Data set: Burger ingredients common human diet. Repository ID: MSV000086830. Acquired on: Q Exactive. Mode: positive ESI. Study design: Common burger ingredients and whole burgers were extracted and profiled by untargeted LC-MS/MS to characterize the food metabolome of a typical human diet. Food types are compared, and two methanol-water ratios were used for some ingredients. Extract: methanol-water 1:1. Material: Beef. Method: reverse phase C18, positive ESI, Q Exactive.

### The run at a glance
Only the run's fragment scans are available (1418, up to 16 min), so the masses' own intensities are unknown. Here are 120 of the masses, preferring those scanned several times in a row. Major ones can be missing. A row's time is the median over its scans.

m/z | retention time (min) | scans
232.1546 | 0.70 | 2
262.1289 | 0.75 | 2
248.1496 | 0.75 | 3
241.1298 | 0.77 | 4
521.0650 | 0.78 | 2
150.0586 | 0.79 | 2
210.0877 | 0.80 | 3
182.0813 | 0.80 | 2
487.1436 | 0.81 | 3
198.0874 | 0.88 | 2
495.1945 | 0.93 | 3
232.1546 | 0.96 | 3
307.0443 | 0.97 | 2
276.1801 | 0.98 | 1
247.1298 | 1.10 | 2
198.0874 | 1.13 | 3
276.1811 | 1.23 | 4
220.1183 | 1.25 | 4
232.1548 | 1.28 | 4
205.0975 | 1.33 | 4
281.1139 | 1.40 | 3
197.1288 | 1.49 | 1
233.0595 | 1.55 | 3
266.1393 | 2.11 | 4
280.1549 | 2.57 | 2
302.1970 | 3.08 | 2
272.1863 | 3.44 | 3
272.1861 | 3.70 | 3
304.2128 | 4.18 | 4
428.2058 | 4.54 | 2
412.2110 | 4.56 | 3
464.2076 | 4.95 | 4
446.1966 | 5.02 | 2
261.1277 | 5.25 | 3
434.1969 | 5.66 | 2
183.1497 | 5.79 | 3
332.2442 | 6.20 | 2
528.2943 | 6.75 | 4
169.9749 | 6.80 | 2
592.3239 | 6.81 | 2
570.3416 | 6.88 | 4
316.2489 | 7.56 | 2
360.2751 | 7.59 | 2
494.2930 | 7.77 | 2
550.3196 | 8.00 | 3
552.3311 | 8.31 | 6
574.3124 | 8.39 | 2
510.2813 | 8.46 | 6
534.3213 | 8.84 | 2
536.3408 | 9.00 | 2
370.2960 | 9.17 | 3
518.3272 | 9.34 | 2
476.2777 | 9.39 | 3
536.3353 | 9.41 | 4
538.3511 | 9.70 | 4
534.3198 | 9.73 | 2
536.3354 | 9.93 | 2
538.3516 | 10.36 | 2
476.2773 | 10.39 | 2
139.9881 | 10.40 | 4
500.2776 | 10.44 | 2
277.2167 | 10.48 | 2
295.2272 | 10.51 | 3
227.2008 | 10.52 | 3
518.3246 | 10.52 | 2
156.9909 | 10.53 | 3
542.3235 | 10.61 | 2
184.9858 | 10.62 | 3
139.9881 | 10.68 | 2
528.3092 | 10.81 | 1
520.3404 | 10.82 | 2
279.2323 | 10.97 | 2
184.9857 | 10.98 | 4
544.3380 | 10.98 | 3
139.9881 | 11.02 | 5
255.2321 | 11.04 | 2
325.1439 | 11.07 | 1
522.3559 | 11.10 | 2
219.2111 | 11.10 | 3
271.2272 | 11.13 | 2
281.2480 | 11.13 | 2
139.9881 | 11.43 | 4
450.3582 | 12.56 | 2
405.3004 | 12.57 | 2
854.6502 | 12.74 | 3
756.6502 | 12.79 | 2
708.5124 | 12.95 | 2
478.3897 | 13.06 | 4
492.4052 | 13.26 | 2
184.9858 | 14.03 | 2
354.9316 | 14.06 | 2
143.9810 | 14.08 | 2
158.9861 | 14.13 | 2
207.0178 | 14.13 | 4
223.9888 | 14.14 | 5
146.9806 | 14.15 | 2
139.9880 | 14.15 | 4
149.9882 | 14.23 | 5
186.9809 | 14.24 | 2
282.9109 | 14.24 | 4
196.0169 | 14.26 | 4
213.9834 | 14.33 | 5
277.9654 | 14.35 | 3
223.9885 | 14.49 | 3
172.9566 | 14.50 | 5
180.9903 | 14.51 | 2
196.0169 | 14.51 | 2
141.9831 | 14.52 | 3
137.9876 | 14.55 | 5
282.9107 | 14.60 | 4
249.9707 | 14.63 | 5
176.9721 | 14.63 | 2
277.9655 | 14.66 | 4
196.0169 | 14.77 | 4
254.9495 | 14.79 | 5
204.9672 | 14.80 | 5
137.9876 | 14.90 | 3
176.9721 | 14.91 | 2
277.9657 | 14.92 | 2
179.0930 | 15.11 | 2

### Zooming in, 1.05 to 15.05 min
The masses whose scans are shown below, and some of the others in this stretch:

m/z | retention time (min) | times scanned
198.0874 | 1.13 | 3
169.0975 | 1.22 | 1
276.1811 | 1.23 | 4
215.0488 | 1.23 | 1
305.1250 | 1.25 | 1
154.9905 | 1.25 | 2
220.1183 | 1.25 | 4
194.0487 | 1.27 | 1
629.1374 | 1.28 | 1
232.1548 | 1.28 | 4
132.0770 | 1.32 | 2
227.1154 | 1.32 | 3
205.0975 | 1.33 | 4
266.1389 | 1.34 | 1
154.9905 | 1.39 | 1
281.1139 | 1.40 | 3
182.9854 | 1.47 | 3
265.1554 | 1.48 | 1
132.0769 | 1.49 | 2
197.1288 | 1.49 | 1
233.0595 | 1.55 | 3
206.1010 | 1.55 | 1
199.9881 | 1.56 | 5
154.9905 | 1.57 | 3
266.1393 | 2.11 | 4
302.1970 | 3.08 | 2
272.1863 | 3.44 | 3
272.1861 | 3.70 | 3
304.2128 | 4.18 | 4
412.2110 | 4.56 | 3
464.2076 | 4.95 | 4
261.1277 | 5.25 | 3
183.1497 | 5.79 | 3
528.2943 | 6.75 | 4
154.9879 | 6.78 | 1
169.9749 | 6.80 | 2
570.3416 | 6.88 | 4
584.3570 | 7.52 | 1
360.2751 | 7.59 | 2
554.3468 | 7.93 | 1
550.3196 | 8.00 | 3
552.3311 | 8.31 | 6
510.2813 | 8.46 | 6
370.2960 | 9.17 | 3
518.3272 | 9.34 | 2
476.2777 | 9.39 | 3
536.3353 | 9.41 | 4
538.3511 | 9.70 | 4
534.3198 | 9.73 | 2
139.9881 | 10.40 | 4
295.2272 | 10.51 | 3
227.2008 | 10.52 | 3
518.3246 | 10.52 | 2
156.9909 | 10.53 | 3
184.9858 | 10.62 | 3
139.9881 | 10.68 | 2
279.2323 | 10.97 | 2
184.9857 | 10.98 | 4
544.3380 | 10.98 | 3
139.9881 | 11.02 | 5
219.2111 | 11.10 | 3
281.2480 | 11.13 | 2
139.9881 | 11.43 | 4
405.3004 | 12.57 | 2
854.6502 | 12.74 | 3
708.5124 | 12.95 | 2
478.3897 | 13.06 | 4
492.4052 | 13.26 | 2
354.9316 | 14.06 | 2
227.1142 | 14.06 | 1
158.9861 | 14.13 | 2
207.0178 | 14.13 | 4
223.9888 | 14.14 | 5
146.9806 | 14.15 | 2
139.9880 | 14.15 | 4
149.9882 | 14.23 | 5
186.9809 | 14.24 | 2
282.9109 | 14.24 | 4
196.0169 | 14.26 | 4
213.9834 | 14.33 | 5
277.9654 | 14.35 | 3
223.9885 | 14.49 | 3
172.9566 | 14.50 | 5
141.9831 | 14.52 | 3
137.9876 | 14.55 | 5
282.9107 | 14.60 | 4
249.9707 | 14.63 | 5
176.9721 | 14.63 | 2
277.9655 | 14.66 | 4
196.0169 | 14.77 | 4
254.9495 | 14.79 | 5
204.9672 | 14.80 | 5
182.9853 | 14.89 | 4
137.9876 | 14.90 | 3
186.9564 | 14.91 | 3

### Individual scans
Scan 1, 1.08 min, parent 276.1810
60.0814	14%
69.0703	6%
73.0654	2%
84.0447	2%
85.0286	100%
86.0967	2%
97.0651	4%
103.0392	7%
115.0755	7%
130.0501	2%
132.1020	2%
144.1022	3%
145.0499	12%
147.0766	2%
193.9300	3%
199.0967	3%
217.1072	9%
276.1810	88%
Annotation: Lipid: CAR 6:0;O (C13H25NO5, [M+H]+). Only the carbons, unsaturation and extra oxygens of the chain are known.
Peak assignments: 276.1810 C13H26NO5+ precursor; 217.1072 C10H17O5+ loss of C3H9N; 145.0499 C6H9O4+; 115.0755 C6H11O2+; 103.0392 C4H7O3+; 85.0286 C4H5O2+; 69.0703 C5H9+; 60.0814 C3H10N+

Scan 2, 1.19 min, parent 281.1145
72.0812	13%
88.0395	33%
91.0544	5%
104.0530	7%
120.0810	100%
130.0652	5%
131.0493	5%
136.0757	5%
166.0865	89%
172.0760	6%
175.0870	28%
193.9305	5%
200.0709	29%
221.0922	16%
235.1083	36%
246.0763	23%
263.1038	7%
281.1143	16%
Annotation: Asp-Phe, C13H16N2O5, [M+H]+, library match (level 2). SMILES NC(CC(=O)O)C(=O)NC(Cc1ccccc1)C(=O)O. Class: Organic acids and derivatives > Carboxylic acids and derivatives.
Peak assignments: 281.1143 C13H17N2O5+ precursor; 263.1038 C13H15N2O4+ loss of H2O; 246.0763 C13H12NO4+ loss of H2O + NH3; 235.1083 C12H15N2O3+ loss of CH2O2; 221.0922 C11H13N2O3+ (*C(N)C(=O)NC(Cc1ccccc1)C(=O)O); 200.0709 C12H10NO2+; 175.0870 C10H11N2O+; 172.0760 C11H10NO+; 166.0865 C9H12NO2+ (*NC(Cc1ccccc1)C(=O)O); 131.0493 C9H7O+; 130.0652 C9H8N+; 120.0810 C8H10N+ phenylalanine immonium; 91.0544 C7H7+ benzyl/tropylium; 88.0395 C3H6NO2+

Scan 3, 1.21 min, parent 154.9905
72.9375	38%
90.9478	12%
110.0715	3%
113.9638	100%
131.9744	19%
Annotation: Reads as inorganic or metal-containing ion. Estimated probability 0.80.

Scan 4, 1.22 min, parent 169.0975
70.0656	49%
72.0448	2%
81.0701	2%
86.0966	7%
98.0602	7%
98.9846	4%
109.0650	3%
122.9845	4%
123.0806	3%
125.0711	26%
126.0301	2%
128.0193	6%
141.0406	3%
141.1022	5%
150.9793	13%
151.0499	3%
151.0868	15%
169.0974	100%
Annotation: C8H13N2O2+; most likely C8H12N2O2 as [M+H]+. No structure assigned. Estimated probability 0.82.
Peak assignments: 169.0974 C8H13N2O2+ precursor; 151.0868 C8H11N2O+ loss of H2O; 141.1022 C7H13N2O+ loss of CO; 125.0711 C6H9N2O+ loss of C2H4O; 109.0650 C7H9O+ loss of CH4N2O; 98.0602 C5H8NO+ loss of C3H5NO; 86.0966 C5H12N+ loss of C3HNO2; 81.0701 C6H9+ loss of C2H4N2O2; 72.0448 C3H6NO+ loss of C5H7NO; 70.0656 C4H8N+ loss of C4H5NO2
Possible structures for C8H12N2O2 [M+H]+ (probability): Cyclo(-Ala-Pro), CC1N=C(O)C2CCCN2C1=O 0.37; N-prop-2-enoylpyrrolidine-2-carboxamide, C=CC(=O)NC(=O)C1CCCN1 0.04; something else 0.59

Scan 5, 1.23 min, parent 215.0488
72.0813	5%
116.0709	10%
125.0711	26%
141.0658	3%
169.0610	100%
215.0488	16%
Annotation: Ion formula probably C8H11N2O3S+. Estimated probability 0.80.
Peak assignments: 215.0488 C8H11N2O3S+ precursor; 169.0610 C7H9N2O3+ loss of CH2S; 125.0711 C6H9N2O+ loss of C2H2O2S; 116.0709 C5H10NO2+ loss of C3HNOS

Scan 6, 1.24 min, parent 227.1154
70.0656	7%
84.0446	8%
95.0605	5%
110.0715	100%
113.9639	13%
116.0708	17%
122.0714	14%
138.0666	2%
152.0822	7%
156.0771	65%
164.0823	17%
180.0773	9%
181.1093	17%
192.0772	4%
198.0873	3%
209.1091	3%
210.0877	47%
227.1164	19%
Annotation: Tentatively Carnosine, NCCC(=O)NC(Cc1cnc[nH]1)C(=O)O or a related isomer (C9H14N4O3, [M+H]+). Estimated probability 0.55.
Peak assignments: 227.1164 C9H15N4O3+ precursor; 210.0877 C9H12N3O3+ loss of NH3; 192.0772 C9H10N3O2+ loss of H2O + NH3; 181.1093 C8H13N4O+ loss of CH2O2; 180.0773 C8H10N3O2+ loss of CH5NO; 164.0823 C8H10N3O+ loss of CH5NO2; 156.0771 C6H10N3O2+ loss of C3H5NO; 152.0822 C7H10N3O+ loss of C2H5NO2; 122.0714 C6H8N3+; 116.0708 C5H10NO2+; 110.0715 C5H8N3+; 95.0605 C5H7N2+; 84.0446 C4H6NO+; 70.0656 C4H8N+
Possible structures for C9H14N4O3 [M+H]+ (probability): Carnosine, NCCC(=O)NC(Cc1cnc[nH]1)C(=O)O 0.27; Alanylhistidine, CC(N)C(=O)NC(Cc1cnc[nH]1)C(=O)O 0.07; something else 0.66

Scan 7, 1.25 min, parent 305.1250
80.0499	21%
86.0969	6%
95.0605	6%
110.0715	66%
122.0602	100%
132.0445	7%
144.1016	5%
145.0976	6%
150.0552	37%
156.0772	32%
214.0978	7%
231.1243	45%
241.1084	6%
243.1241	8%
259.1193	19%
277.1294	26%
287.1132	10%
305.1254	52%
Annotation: C14H17N4O4+; most likely C14H16N4O4 as [M+H]+. No structure assigned. Estimated probability 0.81. Likely class: Carboxylic acids and derivatives.
Peak assignments: 305.1254 C14H17N4O4+ precursor; 277.1294 C13H17N4O3+ loss of CO; 259.1193 C13H15N4O2+ loss of CH2O2; 243.1241 C13H15N4O+ loss of CH2O3; 241.1084 C13H13N4O+ loss of CH2O2 + H2O; 231.1243 C12H15N4O+ loss of C2H2O3; 214.0978 C12H12N3O+ loss of C2H5NO3; 156.0772 C6H10N3O2+; 150.0552 C8H8NO2+; 145.0976 C6H13N2O2+; 132.0445 C8H6NO+; 122.0602 C7H8NO+; 110.0715 C5H8N3+; 95.0605 C5H7N2+; 86.0969 C5H12N+; 80.0499 C5H6N+
Possible structures for C14H16N4O4 [M+H]+ (probability): O=Cc1cccn1CCC(=O)NC(Cc1cnc[nH]1)C(=O)O (in silico) 0.14; CC(=O)c1cccn1CC(=O)NC(Cc1cnc[nH]1)C(=O)O (in silico) 0.03; something else 0.83

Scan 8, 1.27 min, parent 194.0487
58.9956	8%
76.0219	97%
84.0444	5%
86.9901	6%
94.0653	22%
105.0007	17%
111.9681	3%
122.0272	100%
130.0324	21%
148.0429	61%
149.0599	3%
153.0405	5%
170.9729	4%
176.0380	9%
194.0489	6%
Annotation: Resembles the [M+H]+ spectrum of N-acetyl-l-cysteine (CC(=O)NC(CS)C(=O)O, m/z 164.0376); the precursor differs by +CH2O. (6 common, 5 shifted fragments) So [M+H]+ of C6H11NO4S. Treat the relationship as a lead only.
Peak assignments: 194.0489 C6H12NO4S+ precursor; 176.0380 C6H10NO3S+ loss of H2O; 148.0429 C5H10NO2S+ loss of CH2O2; 130.0324 C5H8NOS+ loss of CH2O2 + H2O; 122.0272 C3H8NO2S+ loss of C3H4O2; 105.0007 C3H5O2S+ loss of C3H7NO2; 86.9901 C3H3OS+; 84.0444 C4H6NO+; 76.0219 C2H6NS+; 58.9956 C2H3S+

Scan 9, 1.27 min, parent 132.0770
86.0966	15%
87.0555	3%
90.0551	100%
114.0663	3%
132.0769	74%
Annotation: Likely Creatine, CN(CC(=O)O)C(=N)N (C4H9N3O2, [M+H]+). Estimated probability 0.88. Likely class: Carboxylic acids and derivatives.
Peak assignments: 132.0769 C4H10N3O2+ precursor; 90.0551 C3H8NO2+ loss of CH2N2
Possible structures for C4H9N3O2 [M+H]+ (probability): Creatine, CN(CC(=O)O)C(=N)N 0.88; something else 0.12

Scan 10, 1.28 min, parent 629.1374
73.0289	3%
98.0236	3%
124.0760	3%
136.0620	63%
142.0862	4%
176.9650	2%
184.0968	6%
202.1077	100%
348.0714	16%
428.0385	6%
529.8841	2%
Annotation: C19H31N6O14P2+; most likely C19H30N6O14P2 as [M+H]+. No structure assigned. Estimated probability 0.98. Likely class: Purine nucleotides.
Peak assignments: 202.1077 C9H16NO4+; 136.0620 C5H6N5+
Possible structures for C19H30N6O14P2 [M+H]+ (probability): CC(C)(COP(=O)(O)OP(=O)(O)OCC1OC(n2cnc3c(N)ncnc32)C(O)C1O)C(O)C(=O)NCCC(=O)O (in silico) 0.21; CC(C)(COP(=O)(O)O)C(O)C(=O)NCCC(=O)OP(=O)(O)OCC1OC(n2cnc3c(N)ncnc32)C(O)C1O 0.04; something else 0.75

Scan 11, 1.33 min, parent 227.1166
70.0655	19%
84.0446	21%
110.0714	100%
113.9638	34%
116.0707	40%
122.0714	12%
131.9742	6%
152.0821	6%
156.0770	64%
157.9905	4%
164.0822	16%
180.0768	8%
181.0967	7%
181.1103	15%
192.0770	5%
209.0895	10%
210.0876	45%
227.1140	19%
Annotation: Tentatively Carnosine, NCCC(=O)NC(Cc1cnc[nH]1)C(=O)O or a related isomer (C9H14N4O3, [M+H]+). Estimated probability 0.55.
Peak assignments: 227.1140 C9H15N4O3+ precursor; 210.0876 C9H12N3O3+ loss of NH3; 192.0770 C9H10N3O2+ loss of H2O + NH3; 180.0768 C8H10N3O2+ loss of CH5NO; 164.0822 C8H10N3O+ loss of CH5NO2; 156.0770 C6H10N3O2+ loss of C3H5NO; 152.0821 C7H10N3O+ loss of C2H5NO2; 122.0714 C6H8N3+; 116.0707 C5H10NO2+; 110.0714 C5H8N3+; 84.0446 C4H6NO+; 70.0655 C4H8N+
Possible structures for C9H14N4O3 [M+H]+ (probability): Carnosine, NCCC(=O)NC(Cc1cnc[nH]1)C(=O)O 0.27; Alanylhistidine, CC(N)C(=O)NC(Cc1cnc[nH]1)C(=O)O 0.07; something else 0.66

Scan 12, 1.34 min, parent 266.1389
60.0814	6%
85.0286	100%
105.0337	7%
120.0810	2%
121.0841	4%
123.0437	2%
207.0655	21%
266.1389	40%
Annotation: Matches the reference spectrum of Benzoyl-carnitine. Formula C14H20NO4, ion [M]+, structure C[N+](C)(C)CC(CC(=O)O)OC(=O)c1ccccc1. Class: Benzenoids > Benzene and substituted derivatives.
Peak assignments: 266.1389 C14H20NO4+ precursor; 207.0655 C11H11O4+ (*CC(CC(=O)O)OC(=O)c1ccccc1); 123.0437 C7H7O2+ (*OC(=O)c1ccccc1); 105.0337 C7H5O+ benzoyl; 85.0286 C4H5O2+ acylcarnitine marker; 60.0814 C3H10N+ protonated trimethylamine

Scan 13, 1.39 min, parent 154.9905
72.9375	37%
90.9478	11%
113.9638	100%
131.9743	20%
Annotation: Reads as inorganic or metal-containing ion. Estimated probability 0.80.

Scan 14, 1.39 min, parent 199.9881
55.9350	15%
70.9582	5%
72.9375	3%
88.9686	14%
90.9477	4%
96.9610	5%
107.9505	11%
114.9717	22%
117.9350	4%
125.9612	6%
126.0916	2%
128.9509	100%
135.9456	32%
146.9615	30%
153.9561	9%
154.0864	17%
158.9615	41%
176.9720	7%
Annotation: Reads as inorganic or metal-containing ion. Estimated probability 0.80.

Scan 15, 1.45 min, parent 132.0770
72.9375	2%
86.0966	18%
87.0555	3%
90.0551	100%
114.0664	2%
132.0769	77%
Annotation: Likely Creatine, CN(CC(=O)O)C(=N)N (C4H9N3O2, [M+H]+). Estimated probability 0.88. Likely class: Carboxylic acids and derivatives.
Peak assignments: 132.0769 C4H10N3O2+ precursor; 90.0551 C3H8NO2+ loss of CH2N2
Possible structures for C4H9N3O2 [M+H]+ (probability): Creatine, CN(CC(=O)O)C(=N)N 0.88; something else 0.12

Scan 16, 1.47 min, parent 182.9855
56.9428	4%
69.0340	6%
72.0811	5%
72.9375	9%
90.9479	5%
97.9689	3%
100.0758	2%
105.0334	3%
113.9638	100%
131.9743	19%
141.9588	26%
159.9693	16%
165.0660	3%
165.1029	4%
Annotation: Reads as inorganic or metal-containing ion. Estimated probability 0.80.

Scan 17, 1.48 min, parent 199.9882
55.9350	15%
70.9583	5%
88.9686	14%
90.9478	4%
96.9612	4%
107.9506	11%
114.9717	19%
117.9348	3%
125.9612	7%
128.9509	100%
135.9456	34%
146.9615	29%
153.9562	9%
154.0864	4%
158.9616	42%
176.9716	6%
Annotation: Reads as inorganic or metal-containing ion. Estimated probability 0.80.

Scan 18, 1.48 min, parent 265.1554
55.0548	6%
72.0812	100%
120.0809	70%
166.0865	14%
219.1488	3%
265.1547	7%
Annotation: [M+H]+ of C14H20N2O3; probably Valylphenylalanine, CC(C)C(N)C(=O)NC(Cc1ccccc1)C(=O)O or a near isomer. Estimated probability 0.76. Likely class: Carboxylic acids and derivatives.
Peak assignments: 265.1547 C14H21N2O3+ precursor; 166.0865 C9H12NO2+ loss of C5H9NO; 120.0809 C8H10N+; 72.0812 C4H10N+; 55.0548 C4H7+

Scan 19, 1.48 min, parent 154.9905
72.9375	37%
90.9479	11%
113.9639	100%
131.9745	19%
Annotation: Reads as inorganic or metal-containing ion. Estimated probability 0.80.

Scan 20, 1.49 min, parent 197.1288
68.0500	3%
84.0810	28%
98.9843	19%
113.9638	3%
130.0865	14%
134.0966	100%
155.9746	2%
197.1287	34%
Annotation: Ion formula C10H17N2O2+; adduct and structure open. Estimated probability 1.00. Likely class: Carboxylic acids and derivatives.
Peak assignments: 197.1287 C10H17N2O2+ precursor; 134.0966 C9H12N+ loss of CH5NO2; 130.0865 C6H12NO2+ loss of C4H5N; 84.0810 C5H10N+

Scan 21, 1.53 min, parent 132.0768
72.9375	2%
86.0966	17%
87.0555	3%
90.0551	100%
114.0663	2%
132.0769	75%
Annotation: Likely Creatine, CN(CC(=O)O)C(=N)N (C4H9N3O2, [M+H]+). Estimated probability 0.88. Likely class: Carboxylic acids and derivatives.
Peak assignments: 132.0769 C4H10N3O2+ precursor; 90.0551 C3H8NO2+ loss of CH2N2
Possible structures for C4H9N3O2 [M+H]+ (probability): Creatine, CN(CC(=O)O)C(=N)N 0.88; something else 0.12

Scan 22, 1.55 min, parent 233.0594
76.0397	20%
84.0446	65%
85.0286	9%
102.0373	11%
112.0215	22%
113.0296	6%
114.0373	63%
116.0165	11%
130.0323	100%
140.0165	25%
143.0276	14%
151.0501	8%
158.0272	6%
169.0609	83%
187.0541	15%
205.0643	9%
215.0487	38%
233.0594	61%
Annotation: Ion formula C8H13N2O4S+; adduct and structure open. Estimated probability 0.93. Likely class: Carboxylic acids and derivatives.
Peak assignments: 233.0594 C8H13N2O4S+ precursor; 215.0487 C8H11N2O3S+ loss of H2O; 205.0643 C7H13N2O3S+ loss of CO; 187.0541 C7H11N2O2S+ loss of CH2O2; 169.0609 C7H9N2O3+ loss of CH4OS; 158.0272 C6H8NO2S+ loss of C2H5NO2; 151.0501 C7H7N2O2+; 143.0276 C5H7N2OS+ loss of C3H6O3; 140.0165 C6H6NOS+ loss of C2H7NO3; 130.0323 C5H8NOS+; 116.0165 C4H6NOS+; 114.0373 C5H8NS+; 112.0215 C5H6NS+; 102.0373 C4H8NS+; 85.0286 C4H5O2+; 84.0446 C4H6NO+; 76.0397 C2H6NO2+

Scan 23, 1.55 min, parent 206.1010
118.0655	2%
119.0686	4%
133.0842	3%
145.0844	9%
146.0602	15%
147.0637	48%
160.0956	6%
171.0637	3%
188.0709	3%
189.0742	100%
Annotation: Reads as magnesium adduct ion (MgC8H17NO2Na+). Estimated probability 0.74.

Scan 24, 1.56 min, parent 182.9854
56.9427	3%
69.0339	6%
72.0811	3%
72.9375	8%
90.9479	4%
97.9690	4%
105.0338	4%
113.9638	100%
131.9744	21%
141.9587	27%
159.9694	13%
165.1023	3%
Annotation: Reads as inorganic or metal-containing ion. Estimated probability 0.80.

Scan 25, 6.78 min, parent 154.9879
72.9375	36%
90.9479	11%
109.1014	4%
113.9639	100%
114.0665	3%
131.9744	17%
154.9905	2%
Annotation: Reads as inorganic or metal-containing ion. Estimated probability 0.80.

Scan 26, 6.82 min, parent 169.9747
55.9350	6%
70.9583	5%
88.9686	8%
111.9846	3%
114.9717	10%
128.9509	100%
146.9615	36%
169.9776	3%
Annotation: Reads as inorganic or metal-containing ion. Estimated probability 0.80.

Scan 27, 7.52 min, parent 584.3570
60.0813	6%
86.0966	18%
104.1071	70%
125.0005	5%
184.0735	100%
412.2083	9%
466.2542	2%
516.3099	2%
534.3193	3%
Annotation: By mass alone: 104.1071 C5H14NO+, 86.0966 C5H12N+, 60.0813 C3H10N+. Often a marker: 104.1071 (choline); isomers are possible.

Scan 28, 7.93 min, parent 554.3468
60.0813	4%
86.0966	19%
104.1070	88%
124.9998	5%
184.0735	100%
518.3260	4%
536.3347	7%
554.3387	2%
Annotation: Tentatively the lipid PC 18:0;O (C26H52NO9P, [M+H]+). Estimated probability 0.93.
Peak assignments: 536.3347 C26H51NO8P+ loss of H2O; 184.0735 C5H15NO4P+; 124.9998 C2H6O4P+; 104.1070 C5H14NO+; 86.0966 C5H12N+; 60.0813 C3H10N+

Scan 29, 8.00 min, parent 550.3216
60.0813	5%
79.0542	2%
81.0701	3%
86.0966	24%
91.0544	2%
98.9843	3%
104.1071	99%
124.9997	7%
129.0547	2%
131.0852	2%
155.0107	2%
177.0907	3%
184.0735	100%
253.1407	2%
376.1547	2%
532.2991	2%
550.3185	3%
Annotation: By mass alone: 104.1071 C5H14NO+, 86.0966 C5H12N+, 60.0813 C3H10N+. Often a marker: 104.1071 (choline); isomers are possible.

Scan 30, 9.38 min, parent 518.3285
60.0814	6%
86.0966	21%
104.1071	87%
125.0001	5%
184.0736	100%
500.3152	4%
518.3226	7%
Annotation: By mass alone: 104.1071 C5H14NO+, 86.0966 C5H12N+, 60.0814 C3H10N+. Often a marker: 104.1071 (choline); isomers are possible. Formula candidates: C33H44NO4+ 0.35.

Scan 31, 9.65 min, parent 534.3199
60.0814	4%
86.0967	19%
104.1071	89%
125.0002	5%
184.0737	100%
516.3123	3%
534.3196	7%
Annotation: Likely the lipid PC 18:2 (C26H48NO8P, [M+H]+). Estimated probability 0.88.
Peak assignments: 534.3196 C26H49NO8P+ precursor; 184.0737 C5H15NO4P+; 125.0002 C2H6O4P+; 104.1071 C5H14NO+; 86.0967 C5H12N+; 60.0814 C3H10N+

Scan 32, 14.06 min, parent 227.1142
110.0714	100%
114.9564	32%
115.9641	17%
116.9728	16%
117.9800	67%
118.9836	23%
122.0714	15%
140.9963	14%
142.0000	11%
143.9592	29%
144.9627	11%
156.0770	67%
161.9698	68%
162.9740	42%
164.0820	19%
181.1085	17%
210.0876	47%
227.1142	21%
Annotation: Likely Carnosine, NCCC(=O)NC(Cc1cnc[nH]1)C(=O)O (C9H14N4O3, [M+H]+). Much of the strong signal is not assigned to this ion.

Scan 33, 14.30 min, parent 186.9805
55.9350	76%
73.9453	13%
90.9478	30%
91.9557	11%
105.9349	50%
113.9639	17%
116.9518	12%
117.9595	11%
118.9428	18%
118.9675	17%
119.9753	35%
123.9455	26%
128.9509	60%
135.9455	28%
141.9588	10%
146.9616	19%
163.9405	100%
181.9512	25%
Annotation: Reads as inorganic or metal-containing ion. Estimated probability 0.80.

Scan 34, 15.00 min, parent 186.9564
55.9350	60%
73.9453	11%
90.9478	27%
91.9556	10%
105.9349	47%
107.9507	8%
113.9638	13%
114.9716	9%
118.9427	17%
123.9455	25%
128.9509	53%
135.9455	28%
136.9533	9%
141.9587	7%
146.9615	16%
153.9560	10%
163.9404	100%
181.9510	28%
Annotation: Reads as inorganic or metal-containing ion. Estimated probability 0.80.

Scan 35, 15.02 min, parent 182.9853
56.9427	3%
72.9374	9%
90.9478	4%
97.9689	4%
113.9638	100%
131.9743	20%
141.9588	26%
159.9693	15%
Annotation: Reads as inorganic or metal-containing ion. Estimated probability 0.80.

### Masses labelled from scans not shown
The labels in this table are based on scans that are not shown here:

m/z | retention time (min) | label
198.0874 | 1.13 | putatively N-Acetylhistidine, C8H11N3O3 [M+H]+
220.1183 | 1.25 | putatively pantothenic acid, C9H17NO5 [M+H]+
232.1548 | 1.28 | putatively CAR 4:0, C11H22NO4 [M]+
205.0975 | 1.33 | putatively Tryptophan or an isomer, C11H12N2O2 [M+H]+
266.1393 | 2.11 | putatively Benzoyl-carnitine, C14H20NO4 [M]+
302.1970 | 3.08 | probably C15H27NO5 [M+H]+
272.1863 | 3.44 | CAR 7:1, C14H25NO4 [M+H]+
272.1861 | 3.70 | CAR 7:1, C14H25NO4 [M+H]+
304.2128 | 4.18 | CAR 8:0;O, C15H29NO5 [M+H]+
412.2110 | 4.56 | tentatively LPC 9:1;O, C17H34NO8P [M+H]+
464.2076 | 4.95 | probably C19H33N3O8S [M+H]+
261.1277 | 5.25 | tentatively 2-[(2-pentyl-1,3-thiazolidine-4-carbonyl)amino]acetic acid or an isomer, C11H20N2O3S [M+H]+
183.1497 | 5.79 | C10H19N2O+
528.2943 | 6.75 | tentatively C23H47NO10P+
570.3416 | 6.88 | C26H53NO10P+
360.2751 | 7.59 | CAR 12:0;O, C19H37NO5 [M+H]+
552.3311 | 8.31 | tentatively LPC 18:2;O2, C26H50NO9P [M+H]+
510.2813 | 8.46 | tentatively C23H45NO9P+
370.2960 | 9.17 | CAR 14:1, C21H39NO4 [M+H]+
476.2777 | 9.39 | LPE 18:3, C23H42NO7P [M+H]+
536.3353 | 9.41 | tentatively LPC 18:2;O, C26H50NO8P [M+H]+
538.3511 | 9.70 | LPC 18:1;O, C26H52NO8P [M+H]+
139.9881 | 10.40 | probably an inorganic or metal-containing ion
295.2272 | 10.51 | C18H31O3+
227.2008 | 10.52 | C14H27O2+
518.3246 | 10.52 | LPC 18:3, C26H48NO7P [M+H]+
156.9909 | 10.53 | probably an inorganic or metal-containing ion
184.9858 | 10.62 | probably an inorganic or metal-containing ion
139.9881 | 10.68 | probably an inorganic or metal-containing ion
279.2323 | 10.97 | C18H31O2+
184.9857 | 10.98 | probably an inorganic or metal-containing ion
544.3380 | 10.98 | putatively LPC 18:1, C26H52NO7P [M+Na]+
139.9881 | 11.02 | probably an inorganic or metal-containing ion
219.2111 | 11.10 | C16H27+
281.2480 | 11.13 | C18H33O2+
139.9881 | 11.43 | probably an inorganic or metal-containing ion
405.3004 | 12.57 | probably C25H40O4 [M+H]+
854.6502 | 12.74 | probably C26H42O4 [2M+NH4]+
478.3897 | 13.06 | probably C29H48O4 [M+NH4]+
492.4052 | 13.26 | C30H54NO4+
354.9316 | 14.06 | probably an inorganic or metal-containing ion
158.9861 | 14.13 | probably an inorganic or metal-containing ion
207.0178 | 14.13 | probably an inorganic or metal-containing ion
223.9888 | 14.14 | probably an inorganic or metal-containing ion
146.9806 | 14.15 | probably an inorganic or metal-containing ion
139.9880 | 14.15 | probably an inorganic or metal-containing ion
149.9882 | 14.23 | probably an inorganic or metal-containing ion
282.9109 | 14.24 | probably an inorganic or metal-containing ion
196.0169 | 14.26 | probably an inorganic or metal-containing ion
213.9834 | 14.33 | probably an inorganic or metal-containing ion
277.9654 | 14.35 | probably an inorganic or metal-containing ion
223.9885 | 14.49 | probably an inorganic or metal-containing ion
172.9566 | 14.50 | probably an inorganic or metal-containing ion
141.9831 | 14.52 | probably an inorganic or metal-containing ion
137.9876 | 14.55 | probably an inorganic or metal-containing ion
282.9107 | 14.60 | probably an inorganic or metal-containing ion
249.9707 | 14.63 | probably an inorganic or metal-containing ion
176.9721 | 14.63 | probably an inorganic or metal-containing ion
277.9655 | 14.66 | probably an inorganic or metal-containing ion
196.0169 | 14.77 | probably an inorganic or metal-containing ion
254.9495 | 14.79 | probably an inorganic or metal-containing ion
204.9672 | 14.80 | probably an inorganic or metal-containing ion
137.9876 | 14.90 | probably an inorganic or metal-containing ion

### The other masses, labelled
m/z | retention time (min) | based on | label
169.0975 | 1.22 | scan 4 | probably C8H12N2O2 [M+H]+
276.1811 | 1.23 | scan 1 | CAR 6:0;O, C13H25NO5 [M+H]+
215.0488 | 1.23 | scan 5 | tentatively C8H11N2O3S+
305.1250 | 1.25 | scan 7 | probably C14H16N4O4 [M+H]+
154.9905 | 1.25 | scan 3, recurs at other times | probably an inorganic or metal-containing ion (perhaps background, or a peak's tail)
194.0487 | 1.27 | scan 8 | probably C6H11NO4S [M+H]+
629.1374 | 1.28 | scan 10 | probably C19H30N6O14P2 [M+H]+
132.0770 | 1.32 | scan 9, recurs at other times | likely Creatine, C4H9N3O2 [M+H]+ (perhaps background, or a peak's tail)
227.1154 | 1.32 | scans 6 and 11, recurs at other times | tentatively Carnosine or an isomer, C9H14N4O3 [M+H]+ (perhaps background, or a peak's tail)
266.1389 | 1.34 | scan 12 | putatively Benzoyl-carnitine, C14H20NO4 [M]+
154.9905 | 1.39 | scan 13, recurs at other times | probably an inorganic or metal-containing ion (perhaps background, or a peak's tail)
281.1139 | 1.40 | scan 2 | putatively Asp-Phe, C13H16N2O5 [M+H]+
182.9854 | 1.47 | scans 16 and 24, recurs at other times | probably an inorganic or metal-containing ion (perhaps background, or a peak's tail)
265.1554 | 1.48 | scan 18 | likely Valylphenylalanine or an isomer, C14H20N2O3 [M+H]+
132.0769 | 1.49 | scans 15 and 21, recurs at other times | likely Creatine, C4H9N3O2 [M+H]+ (perhaps background, or a peak's tail)
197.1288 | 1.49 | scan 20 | C10H17N2O2+
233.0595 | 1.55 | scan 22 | C8H13N2O4S+
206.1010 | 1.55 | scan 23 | probably a magnesium adduct ion
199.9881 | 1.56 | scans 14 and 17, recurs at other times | probably an inorganic or metal-containing ion (perhaps background, or a peak's tail)
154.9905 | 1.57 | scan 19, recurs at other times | probably an inorganic or metal-containing ion (perhaps background, or a peak's tail)
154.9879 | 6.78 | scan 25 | probably an inorganic or metal-containing ion
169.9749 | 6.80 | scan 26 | probably an inorganic or metal-containing ion
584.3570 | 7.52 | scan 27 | unknown
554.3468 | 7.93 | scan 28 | tentatively PC 18:0;O, C26H52NO9P [M+H]+
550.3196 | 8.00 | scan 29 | unknown
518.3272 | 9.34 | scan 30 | unknown
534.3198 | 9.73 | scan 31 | likely PC 18:2, C26H48NO8P [M+H]+
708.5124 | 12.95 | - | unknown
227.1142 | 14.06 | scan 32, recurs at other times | likely Carnosine, C9H14N4O3 [M+H]+ (the spectrum may be mixed) (perhaps background, or a peak's tail)
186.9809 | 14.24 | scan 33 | probably an inorganic or metal-containing ion
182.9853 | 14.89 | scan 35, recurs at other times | probably an inorganic or metal-containing ion (perhaps background, or a peak's tail)
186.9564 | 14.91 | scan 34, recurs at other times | probably an inorganic or metal-containing ion (perhaps background, or a peak's tail)